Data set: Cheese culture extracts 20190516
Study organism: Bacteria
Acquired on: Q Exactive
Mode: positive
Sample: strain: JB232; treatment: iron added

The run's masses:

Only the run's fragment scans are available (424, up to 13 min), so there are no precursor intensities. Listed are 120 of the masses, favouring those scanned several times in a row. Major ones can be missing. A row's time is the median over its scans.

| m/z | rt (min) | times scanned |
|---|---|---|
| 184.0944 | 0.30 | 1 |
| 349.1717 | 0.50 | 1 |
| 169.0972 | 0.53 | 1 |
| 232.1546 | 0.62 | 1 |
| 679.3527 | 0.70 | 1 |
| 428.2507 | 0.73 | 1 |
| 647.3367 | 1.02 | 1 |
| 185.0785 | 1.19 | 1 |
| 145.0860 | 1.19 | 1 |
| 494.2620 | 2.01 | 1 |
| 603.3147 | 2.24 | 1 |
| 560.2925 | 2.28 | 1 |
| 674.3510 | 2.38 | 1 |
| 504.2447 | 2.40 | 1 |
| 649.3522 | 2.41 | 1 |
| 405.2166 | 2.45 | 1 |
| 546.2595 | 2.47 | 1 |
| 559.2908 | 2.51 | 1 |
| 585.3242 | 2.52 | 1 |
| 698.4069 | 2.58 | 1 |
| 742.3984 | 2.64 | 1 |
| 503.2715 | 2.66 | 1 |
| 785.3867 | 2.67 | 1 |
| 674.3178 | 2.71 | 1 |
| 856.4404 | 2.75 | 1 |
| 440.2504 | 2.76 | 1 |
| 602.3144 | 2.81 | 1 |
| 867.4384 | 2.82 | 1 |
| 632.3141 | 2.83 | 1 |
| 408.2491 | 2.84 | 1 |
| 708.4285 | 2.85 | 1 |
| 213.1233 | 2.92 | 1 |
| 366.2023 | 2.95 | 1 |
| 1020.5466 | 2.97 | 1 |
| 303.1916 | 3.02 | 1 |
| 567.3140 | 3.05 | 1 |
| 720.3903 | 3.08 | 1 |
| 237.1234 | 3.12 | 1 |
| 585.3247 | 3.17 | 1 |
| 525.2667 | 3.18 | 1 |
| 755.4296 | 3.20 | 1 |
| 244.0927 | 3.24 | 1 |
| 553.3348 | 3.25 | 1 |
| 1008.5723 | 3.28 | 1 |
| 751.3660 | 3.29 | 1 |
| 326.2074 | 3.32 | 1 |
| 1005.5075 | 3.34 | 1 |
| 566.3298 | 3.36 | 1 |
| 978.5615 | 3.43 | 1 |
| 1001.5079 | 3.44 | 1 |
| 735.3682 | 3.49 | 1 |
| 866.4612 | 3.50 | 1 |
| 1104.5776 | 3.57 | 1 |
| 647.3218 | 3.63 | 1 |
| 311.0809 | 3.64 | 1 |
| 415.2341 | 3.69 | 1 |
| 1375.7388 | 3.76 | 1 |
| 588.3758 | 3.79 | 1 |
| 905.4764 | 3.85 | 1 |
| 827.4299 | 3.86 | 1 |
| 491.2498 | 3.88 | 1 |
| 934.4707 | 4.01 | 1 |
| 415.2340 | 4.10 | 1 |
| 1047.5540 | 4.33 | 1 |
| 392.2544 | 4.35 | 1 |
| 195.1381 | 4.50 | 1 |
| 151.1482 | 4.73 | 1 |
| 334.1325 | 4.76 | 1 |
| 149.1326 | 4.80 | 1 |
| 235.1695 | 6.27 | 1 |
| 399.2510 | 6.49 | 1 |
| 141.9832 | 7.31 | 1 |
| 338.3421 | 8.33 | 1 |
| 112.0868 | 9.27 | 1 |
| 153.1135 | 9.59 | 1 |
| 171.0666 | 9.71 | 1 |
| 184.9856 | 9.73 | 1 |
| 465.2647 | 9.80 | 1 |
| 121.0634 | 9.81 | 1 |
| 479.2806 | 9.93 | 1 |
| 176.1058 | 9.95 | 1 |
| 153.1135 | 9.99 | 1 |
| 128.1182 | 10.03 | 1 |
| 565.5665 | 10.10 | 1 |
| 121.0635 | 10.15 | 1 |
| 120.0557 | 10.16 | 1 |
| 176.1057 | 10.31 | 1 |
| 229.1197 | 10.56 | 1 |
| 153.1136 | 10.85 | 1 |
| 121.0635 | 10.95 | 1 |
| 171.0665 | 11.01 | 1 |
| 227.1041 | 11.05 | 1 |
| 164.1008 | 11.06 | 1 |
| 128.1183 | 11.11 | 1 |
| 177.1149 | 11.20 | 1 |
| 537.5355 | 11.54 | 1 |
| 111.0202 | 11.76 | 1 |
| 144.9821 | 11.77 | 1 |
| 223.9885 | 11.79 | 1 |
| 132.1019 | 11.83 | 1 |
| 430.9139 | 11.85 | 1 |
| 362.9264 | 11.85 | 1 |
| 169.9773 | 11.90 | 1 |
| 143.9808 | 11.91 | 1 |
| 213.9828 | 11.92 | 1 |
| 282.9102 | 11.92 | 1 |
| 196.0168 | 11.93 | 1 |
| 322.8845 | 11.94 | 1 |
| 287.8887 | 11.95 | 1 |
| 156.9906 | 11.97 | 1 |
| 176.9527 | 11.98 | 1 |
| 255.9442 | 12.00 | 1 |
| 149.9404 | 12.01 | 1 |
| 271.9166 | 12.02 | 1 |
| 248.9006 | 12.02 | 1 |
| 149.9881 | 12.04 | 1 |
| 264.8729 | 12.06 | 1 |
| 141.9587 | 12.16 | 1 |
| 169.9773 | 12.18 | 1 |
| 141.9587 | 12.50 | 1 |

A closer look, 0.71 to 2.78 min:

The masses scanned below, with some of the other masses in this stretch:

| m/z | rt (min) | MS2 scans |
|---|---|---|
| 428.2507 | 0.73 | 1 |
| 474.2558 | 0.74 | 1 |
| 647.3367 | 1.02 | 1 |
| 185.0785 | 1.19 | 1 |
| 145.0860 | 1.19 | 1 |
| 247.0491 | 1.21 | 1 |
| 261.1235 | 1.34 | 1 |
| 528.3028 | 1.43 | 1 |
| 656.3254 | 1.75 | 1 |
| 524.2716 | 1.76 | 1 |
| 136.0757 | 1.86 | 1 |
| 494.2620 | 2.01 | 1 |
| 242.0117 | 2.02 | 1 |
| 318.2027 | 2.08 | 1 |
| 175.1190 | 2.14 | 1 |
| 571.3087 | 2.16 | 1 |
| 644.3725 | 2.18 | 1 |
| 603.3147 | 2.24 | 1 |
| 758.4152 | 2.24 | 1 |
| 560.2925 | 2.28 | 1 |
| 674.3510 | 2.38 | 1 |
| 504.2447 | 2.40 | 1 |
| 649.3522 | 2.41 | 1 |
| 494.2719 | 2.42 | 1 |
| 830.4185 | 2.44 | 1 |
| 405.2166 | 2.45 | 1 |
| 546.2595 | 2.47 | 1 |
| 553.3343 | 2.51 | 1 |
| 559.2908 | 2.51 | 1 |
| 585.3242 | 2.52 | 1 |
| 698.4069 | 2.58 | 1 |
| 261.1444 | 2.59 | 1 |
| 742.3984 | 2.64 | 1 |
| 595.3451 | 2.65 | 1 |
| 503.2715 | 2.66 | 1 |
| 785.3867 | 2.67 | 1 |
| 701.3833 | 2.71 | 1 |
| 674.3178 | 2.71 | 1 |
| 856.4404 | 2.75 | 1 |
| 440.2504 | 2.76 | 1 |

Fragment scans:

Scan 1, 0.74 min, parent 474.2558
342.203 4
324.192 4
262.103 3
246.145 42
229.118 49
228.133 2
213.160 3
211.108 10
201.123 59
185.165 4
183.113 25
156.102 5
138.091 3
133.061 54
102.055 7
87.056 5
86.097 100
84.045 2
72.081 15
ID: C20H36N5O8+; most likely C20H35N5O8 as [M+H]+. No structure assigned. Estimated probability 1.00.
Peak formulas, by exact mass: 72.081: C4H10N+; 86.097: C5H12N+; 87.056: C3H7N2O+; 102.055: C4H8NO2+; 133.061: C4H9N2O3+; 156.102: C8H14NO2+; 183.113: C9H15N2O2+; 185.165: C10H21N2O+; 201.123: C9H17N2O3+; 211.108: C10H15N2O3+; 229.118: C10H17N2O4+; 246.145: C10H20N3O4+; 324.192: C16H26N3O4+; 342.203: C16H28N3O5+
Possible structures for C20H35N5O8 [M+H]+ (probability): 0.18 CC(C)CC(NC(=O)C(NC(=O)C(N)CCC(=O)O)C(C)C)C(=O)NC(CC(N)=O)C(=O)O (in silico); 0.04 CCC(C)C(NC(=O)C(NC(=O)C(N)CCC(=O)O)C(C)C)C(=O)NC(CC(N)=O)C(=O)O (in silico); 0.78 none of these

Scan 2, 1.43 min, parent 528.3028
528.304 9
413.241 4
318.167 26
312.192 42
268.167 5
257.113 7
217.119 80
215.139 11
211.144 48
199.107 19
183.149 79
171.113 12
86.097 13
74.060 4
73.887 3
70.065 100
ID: C24H42N5O8+; most likely C24H41N5O8 as [M+H]+. No structure assigned. Estimated probability 0.97. Class: Polypeptides.
Peak formulas, by exact mass: 70.065: C4H8N+; 86.097: C5H12N+; 171.113: C8H15N2O2+; 183.149: C10H19N2O+; 199.107: C9H15N2O3+; 211.144: C11H19N2O2+; 215.139: C10H19N2O3+; 217.119: C9H17N2O4+; 257.113: C11H17N2O5+; 312.192: C15H26N3O4+; 318.167: C13H24N3O6+; 413.241: C19H33N4O6+; 528.304: precursor

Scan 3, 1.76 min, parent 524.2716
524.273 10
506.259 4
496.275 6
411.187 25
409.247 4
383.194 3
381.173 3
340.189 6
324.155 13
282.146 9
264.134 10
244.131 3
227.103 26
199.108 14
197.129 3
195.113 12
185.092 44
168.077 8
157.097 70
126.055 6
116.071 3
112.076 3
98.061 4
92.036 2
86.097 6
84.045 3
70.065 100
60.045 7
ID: C24H38N5O8+; most likely C24H37N5O8 as [M+H]+. No structure assigned. Estimated probability 0.99.
Peak formulas, by exact mass: 60.045: C2H6NO+; 70.065: C4H8N+; 86.097: C5H12N+; 126.055: C6H8NO2+; 157.097: C7H13N2O2+; 168.077: C7H10N3O2+; 185.092: C8H13N2O3+; 195.113: C10H15N2O2+; 199.108: C9H15N2O3+; 227.103: C10H15N2O4+; 264.134: C13H18N3O3+; 282.146: C13H20N3O4+; 324.155: C15H22N3O5+; 411.187: C18H27N4O7+; 524.273: precursor

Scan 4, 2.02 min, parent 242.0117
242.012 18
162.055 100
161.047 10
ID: C9H8NO5S+; most likely C9H7NO5S as [M+H]+. No structure assigned. Estimated probability 0.99.
Peak formulas, by exact mass: 161.047: C9H7NO2+•; 162.055: C9H8NO2+ (loss of SO3); 242.012: precursor
Possible structures for C9H7NO5S [M+H]+ (probability): 0.18 (8-hydroxyquinolin-5-yl) hydrogen sulfate, O=S(=O)(O)Oc1ccc(O)c2ncccc12; 0.82 none of these

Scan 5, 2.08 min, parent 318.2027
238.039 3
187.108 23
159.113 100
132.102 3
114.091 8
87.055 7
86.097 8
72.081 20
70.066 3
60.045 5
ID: C14H28N3O5+; most likely C14H27N3O5 as [M+H]+. No structure assigned. Estimated probability 1.00. Class: Carboxylic acids and derivatives.
Peak formulas, by exact mass: 60.045: C2H6NO+; 72.081: C4H10N+; 86.097: C5H12N+; 87.055: C3H7N2O+; 114.091: C6H12NO+; 159.113: C7H15N2O2+; 187.108: C8H15N2O3+
Possible structures for C14H27N3O5 [M+H]+ (probability): 0.15 Ser-Val-Leu, CC(C)CC(NC(=O)C(NC(=O)C(N)CO)C(C)C)C(=O)O; 0.12 Ser-Val-Ile, CCC(C)C(NC(=O)C(NC(=O)C(N)CO)C(C)C)C(=O)O; 0.73 none of these

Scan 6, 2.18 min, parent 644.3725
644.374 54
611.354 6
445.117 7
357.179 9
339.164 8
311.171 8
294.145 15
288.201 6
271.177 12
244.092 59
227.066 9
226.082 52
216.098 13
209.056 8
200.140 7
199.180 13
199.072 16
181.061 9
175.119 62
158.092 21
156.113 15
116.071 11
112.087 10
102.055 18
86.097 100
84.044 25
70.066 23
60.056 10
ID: C27H50N9O9+; most likely C27H49N9O9 as [M+H]+. No structure assigned. Estimated probability 0.96.
Peak formulas, by exact mass: 70.066: C4H8N+; 84.044: C4H6NO+; 86.097: C5H12N+; 102.055: C4H8NO2+; 112.087: C5H10N3+; 116.071: C5H10NO2+; 156.113: C7H14N3O+; 158.092: C6H12N3O2+; 175.119: C6H15N4O2+; 181.061: C8H9N2O3+; 199.072: C8H11N2O4+; 199.180: C11H23N2O+; 200.140: C9H18N3O2+; 209.056: C9H9N2O4+; 216.098: C8H14N3O4+; 226.082: C9H12N3O4+; 227.066: C9H11N2O5+; 244.092: C9H14N3O5+; 271.177: C12H23N4O3+; 294.145: C14H20N3O4+; 311.171: C13H27O8+; 339.164: C14H27O9+; 644.374: precursor

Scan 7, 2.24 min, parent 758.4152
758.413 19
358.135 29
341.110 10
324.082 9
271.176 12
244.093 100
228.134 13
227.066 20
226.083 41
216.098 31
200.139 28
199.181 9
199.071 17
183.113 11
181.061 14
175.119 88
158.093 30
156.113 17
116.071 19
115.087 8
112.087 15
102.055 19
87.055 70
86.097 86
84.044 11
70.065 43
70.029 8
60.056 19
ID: By mass alone: 158.093 C6H12N3O2+, 156.113 C7H14N3O+, 116.071 C5H10NO2+, 115.087 C5H11N2O+, 112.087 C5H10N3+, 102.055 C4H8NO2+, 87.055 C3H7N2O+, 86.097 C5H12N+, 84.044 C4H6NO+, 70.065 C4H8N+, 70.029 C3H4NO+.

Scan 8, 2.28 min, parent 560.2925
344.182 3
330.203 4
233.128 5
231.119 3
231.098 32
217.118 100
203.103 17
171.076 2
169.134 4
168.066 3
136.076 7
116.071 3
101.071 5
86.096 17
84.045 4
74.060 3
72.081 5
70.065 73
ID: C24H42N5O10+; most likely C24H41N5O10 as [M+H]+. No structure assigned. Estimated probability 0.98.
Peak formulas, by exact mass: 70.065: C4H8N+; 72.081: C4H10N+; 84.045: C4H6NO+; 86.096: C5H12N+; 101.071: C4H9N2O+; 136.076: C8H10NO+; 203.103: C8H15N2O4+; 217.118: C9H17N2O4+; 231.098: C9H15N2O5+; 233.128: C13H17N2O2+
Possible structures for C24H41N5O10 [M+H]+ (probability): 0.20 CCC(C)C(NC(=O)C(CCC(=O)O)NC(=O)C(N)C(C)O)C(=O)N1CCCC1C(=O)NC(C(=O)O)C(C)O (in silico); 0.80 none of these

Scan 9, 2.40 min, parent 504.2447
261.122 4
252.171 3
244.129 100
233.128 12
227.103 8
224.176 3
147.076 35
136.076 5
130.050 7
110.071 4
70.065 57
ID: Composition C24H34N5O7+; not identified further. Estimated probability 1.00. Class: Polypeptides.
Peak formulas, by exact mass: 70.065: C4H8N+; 130.050: C5H8NO3+; 136.076: C8H10NO+; 147.076: C5H11N2O3+; 227.103: C10H15N2O4+; 233.128: C13H17N2O2+; 244.129: C10H18N3O4+

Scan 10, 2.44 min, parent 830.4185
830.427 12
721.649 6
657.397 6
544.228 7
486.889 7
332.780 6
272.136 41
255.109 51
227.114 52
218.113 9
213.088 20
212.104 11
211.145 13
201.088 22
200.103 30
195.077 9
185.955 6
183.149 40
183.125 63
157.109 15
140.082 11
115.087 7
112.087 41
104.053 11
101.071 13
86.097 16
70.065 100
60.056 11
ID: By mass alone: 140.082 C6H10N3O+, 115.087 C5H11N2O+, 112.087 C5H10N3+, 101.071 C4H9N2O+, 86.097 C5H12N+, 70.065 C4H8N+.

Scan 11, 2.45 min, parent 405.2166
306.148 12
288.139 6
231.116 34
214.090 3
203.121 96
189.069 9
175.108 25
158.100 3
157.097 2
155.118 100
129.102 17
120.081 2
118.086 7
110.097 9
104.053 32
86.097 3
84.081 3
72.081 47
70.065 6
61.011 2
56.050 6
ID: C17H33N4O5S+; most likely C17H32N4O5S as [M+H]+. No structure assigned. Estimated probability 0.99. Class: Polypeptides.
Peak formulas, by exact mass: 56.050: C3H6N+; 70.065: C4H8N+; 72.081: C4H10N+; 104.053: C4H10NS+; 110.097: C7H12N+; 118.086: C5H12NO2+; 129.102: C6H13N2O+; 155.118: C8H15N2O+; 175.108: C7H15N2O3+; 203.121: C9H19N2OS+; 231.116: C10H19N2O2S+; 288.139: C12H22N3O3S+; 306.148: C12H24N3O4S+ (loss of C5H9NO)
Possible structures for C17H32N4O5S [M+H]+ (probability): 0.17 CSCCC(NC(=O)C(N)C(C)C)C(=O)NCC(=O)NC(C(=O)O)C(C)C (in silico); 0.83 none of these

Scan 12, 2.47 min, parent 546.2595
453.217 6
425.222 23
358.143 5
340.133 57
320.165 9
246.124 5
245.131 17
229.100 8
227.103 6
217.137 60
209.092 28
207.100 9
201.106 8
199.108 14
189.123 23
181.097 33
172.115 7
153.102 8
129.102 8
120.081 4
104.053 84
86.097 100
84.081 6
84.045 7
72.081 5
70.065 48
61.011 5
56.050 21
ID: C23H40N5O8S+; most likely C23H39N5O8S as [M+H]+. No structure assigned. Estimated probability 0.98. Class: Polypeptides.
Peak formulas, by exact mass: 56.050: C3H6N+; 61.011: C2H5S+; 70.065: C4H8N+; 72.081: C4H10N+; 84.045: C4H6NO+; 84.081: C5H10N+; 86.097: C5H12N+; 104.053: C4H10NS+; 120.081: C8H10N+; 129.102: C6H13N2O+; 153.102: C8H13N2O+; 172.115: C9H18NS+; 181.097: C9H13N2O2+; 189.123: C8H17N2O3+; 199.108: C9H15N2O3+; 201.106: C9H17N2OS+; 209.092: C10H13N2O3+; 217.137: C10H21N2OS+; 227.103: C10H15N2O4+; 245.131: C11H21N2O2S+; 246.124: C13H16N3O2+; 340.133: C15H22N3O4S+; 358.143: C15H24N3O5S+; 425.222: C20H33N4O4S+; 453.217: C21H33N4O5S+ (loss of C2H7NO3)
Possible structures for C23H39N5O8S [M+H]+ (probability): 0.12 CSCCC(NC(=O)C1CCCN1C(=O)C(N)CCC(=O)O)C(=O)NC(CC(C)C)C(=O)NCC(=O)O (in silico); 0.04 CCC(C)C(NC(=O)C(CCSC)NC(=O)C1CCCN1C(=O)C(N)CCC(=O)O)C(=O)NCC(=O)O (in silico); 0.84 none of these

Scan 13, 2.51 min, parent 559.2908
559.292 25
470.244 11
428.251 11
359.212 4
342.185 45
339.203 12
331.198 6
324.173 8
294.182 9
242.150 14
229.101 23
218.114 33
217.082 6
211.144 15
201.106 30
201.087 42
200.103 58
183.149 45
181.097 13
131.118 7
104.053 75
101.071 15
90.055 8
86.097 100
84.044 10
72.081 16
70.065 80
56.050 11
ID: C24H43N6O7S+; most likely C24H42N6O7S as [M+H]+. No structure assigned. Estimated probability 0.98.
Peak formulas, by exact mass: 56.050: C3H6N+; 70.065: C4H8N+; 72.081: C4H10N+; 84.044: C4H6NO+; 86.097: C5H12N+; 90.055: C3H8NO2+; 101.071: C4H9N2O+; 104.053: C4H10NS+; 131.118: C6H15N2O+; 181.097: C9H13N2O2+; 183.149: C10H19N2O+; 200.103: C8H14N3O3+; 201.087: C8H13N2O4+; 201.106: C9H17N2OS+; 211.144: C11H19N2O2+; 218.114: C8H16N3O4+; 242.150: C11H20N3O3+; 294.182: C15H24N3O3+; 331.198: C14H27N4O5+; 339.203: C16H27N4O4+; 342.185: C16H28N3O3S+; 359.212: C16H31N4O3S+; 428.251: C19H34N5O6+; 470.244: C21H36N5O5S+ (loss of C3H7NO2); 559.292: precursor
Possible structures for C24H42N6O7S [M+H]+ (probability): 0.29 CCC(C)C(NC(=O)C1CCCN1C(=O)C(N)CCSC)C(=O)NC(CCC(N)=O)C(=O)NC(C)C(=O)O; 0.05 CSCCC(N)C(=O)N1CCCC1C(=O)NC(CC(C)C)C(=O)NC(CCC(N)=O)C(=O)NC(C)C(=O)O (in silico); 0.66 none of these

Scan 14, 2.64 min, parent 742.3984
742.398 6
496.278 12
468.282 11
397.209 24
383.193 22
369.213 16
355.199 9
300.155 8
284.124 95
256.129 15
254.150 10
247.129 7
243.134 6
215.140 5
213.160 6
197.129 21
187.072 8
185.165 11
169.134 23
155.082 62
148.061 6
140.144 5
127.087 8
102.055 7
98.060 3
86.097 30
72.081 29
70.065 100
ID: C33H56N7O12+; most likely C33H55N7O12 as [M+H]+. No structure assigned. Estimated probability 0.97.
Peak formulas, by exact mass: 70.065: C4H8N+; 72.081: C4H10N+; 86.097: C5H12N+; 102.055: C4H8NO2+; 127.087: C6H11N2O+; 140.144: C9H18N+; 148.061: C5H10NO4+; 155.082: C7H11N2O2+; 169.134: C9H17N2O+; 185.165: C10H21N2O+; 187.072: C7H11N2O4+; 197.129: C10H17N2O2+; 213.160: C11H21N2O2+; 215.140: C10H19N2O3+; 243.134: C11H19N2O4+; 247.129: C10H19N2O5+; 254.150: C12H20N3O3+; 256.129: C11H18N3O4+; 284.124: C12H18N3O5+; 300.155: C13H22N3O5+; 397.209: C18H29N4O6+; 742.398: precursor
Possible structures for C33H55N7O12 [M+H]+ (probability): 0.43 CCC(C)C(NC(=O)C(CCC(=O)O)NC(=O)CNC(=O)C1CCCN1C(=O)C(N)C(C)C)C(=O)NC(C(=O)NC(CCC(=O)O)C(=O)O)C(C)C; 0.03 CC(C)CC(NC(=O)C(CCC(=O)O)NC(=O)CNC(=O)C1CCCN1C(=O)C(N)C(C)C)C(=O)NC(C(=O)NC(CCC(=O)O)C(=O)O)C(C)C (in silico); 0.54 none of these

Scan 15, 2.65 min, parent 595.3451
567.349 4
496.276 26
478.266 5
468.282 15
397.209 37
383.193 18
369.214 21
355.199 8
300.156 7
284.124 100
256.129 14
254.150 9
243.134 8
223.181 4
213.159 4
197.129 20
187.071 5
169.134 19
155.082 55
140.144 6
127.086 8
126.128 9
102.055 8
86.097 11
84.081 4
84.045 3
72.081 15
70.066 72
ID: C28H47N6O8+; most likely C28H46N6O8 as [M+H]+. No structure assigned. Estimated probability 1.00. Class: Carboxylic acids and derivatives.
Peak formulas, by exact mass: 70.066: C4H8N+; 72.081: C4H10N+; 86.097: C5H12N+; 102.055: C4H8NO2+; 126.128: C8H16N+; 127.086: C6H11N2O+; 140.144: C9H18N+; 155.082: C7H11N2O2+; 169.134: C9H17N2O+; 187.071: C7H11N2O4+; 197.129: C10H17N2O2+; 213.159: C11H21N2O2+; 243.134: C11H19N2O4+; 254.150: C12H20N3O3+; 256.129: C11H18N3O4+; 284.124: C12H18N3O5+; 300.156: C13H22N3O5+; 355.199: C16H27N4O5+; 369.214: C17H29N4O5+; 383.193: C17H27N4O6+; 397.209: C18H29N4O6+; 468.282: C22H38N5O6+; 478.266: C23H36N5O6+; 496.276: C23H38N5O7+ (loss of C5H9NO)

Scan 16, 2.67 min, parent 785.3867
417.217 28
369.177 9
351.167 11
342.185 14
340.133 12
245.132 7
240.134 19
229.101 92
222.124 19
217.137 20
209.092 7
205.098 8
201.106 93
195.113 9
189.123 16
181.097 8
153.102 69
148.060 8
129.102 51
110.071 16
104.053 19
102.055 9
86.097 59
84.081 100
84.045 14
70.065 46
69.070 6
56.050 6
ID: C34H57N8O11S+; most likely C34H56N8O11S as [M+H]+. No structure assigned. Estimated probability 0.93.
Peak formulas, by exact mass: 56.050: C3H6N+; 69.070: C5H9+; 70.065: C4H8N+; 84.045: C4H6NO+; 84.081: C5H10N+; 86.097: C5H12N+; 102.055: C4H8NO2+; 104.053: C4H10NS+; 110.071: C5H8N3+; 129.102: C6H13N2O+; 148.060: C5H10NO4+; 153.102: C8H13N2O+; 189.123: C8H17N2O3+; 209.092: C10H13N2O3+; 217.137: C10H21N2OS+; 222.124: C11H16N3O2+; 240.134: C11H18N3O3+; 369.177: C16H25N4O6+

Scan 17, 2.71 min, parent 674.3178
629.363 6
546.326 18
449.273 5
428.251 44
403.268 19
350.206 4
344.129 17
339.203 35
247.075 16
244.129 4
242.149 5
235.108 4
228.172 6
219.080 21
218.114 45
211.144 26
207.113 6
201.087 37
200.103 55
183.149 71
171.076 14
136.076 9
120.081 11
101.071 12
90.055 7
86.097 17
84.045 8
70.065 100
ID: C28H48N7O10S+; most likely C28H47N7O10S as [M+H]+. No structure assigned. Estimated probability 0.97. Class: Polypeptides.
Peak formulas, by exact mass: 70.065: C4H8N+; 84.045: C4H6NO+; 86.097: C5H12N+; 90.055: C3H8NO2+; 101.071: C4H9N2O+; 120.081: C8H10N+; 136.076: C8H10NO+; 171.076: C7H11N2O3+; 183.149: C10H19N2O+; 200.103: C8H14N3O3+; 201.087: C8H13N2O4+; 207.113: C11H15N2O2+; 211.144: C11H19N2O2+; 218.114: C8H16N3O4+; 228.172: C11H22N3O2+; 235.108: C12H15N2O3+; 242.149: C11H20N3O3+; 247.075: C9H15N2O4S+; 339.203: C16H27N4O4+; 428.251: C19H34N5O6+

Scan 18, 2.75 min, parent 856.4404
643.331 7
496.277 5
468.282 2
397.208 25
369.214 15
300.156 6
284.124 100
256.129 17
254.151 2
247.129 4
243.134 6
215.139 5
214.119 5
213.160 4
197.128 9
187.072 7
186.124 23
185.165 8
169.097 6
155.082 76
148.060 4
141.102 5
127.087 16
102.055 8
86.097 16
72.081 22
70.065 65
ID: C37H62N9O14+; most likely C37H61N9O14 as [M+H]+. No structure assigned. Estimated probability 0.98. Class: Carboxylic acids and derivatives.
Peak formulas, by exact mass: 70.065: C4H8N+; 72.081: C4H10N+; 86.097: C5H12N+; 102.055: C4H8NO2+; 127.087: C6H11N2O+; 141.102: C7H13N2O+; 148.060: C5H10NO4+; 155.082: C7H11N2O2+; 169.097: C8H13N2O2+; 185.165: C10H21N2O+; 186.124: C8H16N3O2+; 187.072: C7H11N2O4+; 197.128: C10H17N2O2+; 214.119: C9H16N3O3+; 215.139: C10H19N2O3+; 243.134: C11H19N2O4+; 247.129: C10H19N2O5+; 256.129: C11H18N3O4+; 284.124: C12H18N3O5+; 300.156: C13H22N3O5+; 369.214: C17H29N4O5+; 643.331: C28H47N6O11+

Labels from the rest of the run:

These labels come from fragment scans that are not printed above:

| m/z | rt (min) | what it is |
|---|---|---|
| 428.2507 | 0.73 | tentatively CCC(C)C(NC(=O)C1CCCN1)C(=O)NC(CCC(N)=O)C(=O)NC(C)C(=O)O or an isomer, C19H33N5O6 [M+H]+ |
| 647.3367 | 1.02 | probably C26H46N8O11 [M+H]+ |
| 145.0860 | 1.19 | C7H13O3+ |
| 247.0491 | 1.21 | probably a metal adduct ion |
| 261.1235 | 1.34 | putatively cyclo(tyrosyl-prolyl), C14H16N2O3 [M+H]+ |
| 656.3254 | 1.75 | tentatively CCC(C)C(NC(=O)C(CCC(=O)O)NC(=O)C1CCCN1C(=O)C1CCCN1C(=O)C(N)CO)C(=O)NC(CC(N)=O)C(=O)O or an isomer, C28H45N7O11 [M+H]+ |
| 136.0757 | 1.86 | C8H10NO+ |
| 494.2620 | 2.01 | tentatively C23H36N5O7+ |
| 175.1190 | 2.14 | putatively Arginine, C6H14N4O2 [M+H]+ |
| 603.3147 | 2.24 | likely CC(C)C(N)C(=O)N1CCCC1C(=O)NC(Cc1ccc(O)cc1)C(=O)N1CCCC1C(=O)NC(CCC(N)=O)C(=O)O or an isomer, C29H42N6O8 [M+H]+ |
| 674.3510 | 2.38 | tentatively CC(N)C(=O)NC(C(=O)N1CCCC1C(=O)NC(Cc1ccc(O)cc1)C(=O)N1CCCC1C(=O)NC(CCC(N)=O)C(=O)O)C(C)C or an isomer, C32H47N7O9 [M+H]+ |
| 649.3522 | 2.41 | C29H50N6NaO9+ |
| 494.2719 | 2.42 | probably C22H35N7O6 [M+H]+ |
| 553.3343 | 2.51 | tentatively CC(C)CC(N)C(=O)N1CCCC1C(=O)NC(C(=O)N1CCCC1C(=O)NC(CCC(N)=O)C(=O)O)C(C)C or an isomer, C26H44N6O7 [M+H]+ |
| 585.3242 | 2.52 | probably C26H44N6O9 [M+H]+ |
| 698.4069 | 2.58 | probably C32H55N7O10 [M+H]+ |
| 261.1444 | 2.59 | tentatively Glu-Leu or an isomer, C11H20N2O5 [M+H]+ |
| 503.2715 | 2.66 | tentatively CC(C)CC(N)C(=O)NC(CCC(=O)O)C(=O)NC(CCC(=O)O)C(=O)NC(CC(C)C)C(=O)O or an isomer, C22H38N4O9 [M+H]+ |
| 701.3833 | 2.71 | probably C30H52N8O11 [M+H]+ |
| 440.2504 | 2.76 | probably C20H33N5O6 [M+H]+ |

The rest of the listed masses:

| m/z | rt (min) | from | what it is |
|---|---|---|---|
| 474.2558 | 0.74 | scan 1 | probably C20H35N5O8 [M+H]+ |
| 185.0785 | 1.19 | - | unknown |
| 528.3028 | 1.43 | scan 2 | probably C24H41N5O8 [M+H]+ |
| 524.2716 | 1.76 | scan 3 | probably C24H37N5O8 [M+H]+ |
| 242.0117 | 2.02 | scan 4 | probably C9H7NO5S [M+H]+ |
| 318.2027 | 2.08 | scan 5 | probably C14H27N3O5 [M+H]+ |
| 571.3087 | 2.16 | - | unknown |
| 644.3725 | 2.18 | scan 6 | probably C27H49N9O9 [M+H]+ |
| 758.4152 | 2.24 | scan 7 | unknown |
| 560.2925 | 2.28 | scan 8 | probably C24H41N5O10 [M+H]+ |
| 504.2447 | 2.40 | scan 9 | C24H34N5O7+ |
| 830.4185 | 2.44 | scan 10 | unknown |
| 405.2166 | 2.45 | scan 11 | probably C17H32N4O5S [M+H]+ |
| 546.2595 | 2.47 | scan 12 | probably C23H39N5O8S [M+H]+ |
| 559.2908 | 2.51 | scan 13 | probably C24H42N6O7S [M+H]+ |
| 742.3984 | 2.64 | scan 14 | probably C33H55N7O12 [M+H]+ |
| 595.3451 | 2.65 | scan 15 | probably C28H46N6O8 [M+H]+ |
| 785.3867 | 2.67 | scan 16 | probably C34H56N8O11S [M+H]+ |
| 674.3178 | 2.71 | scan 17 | probably C28H47N7O10S [M+H]+ |
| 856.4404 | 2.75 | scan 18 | probably C37H61N9O14 [M+H]+ |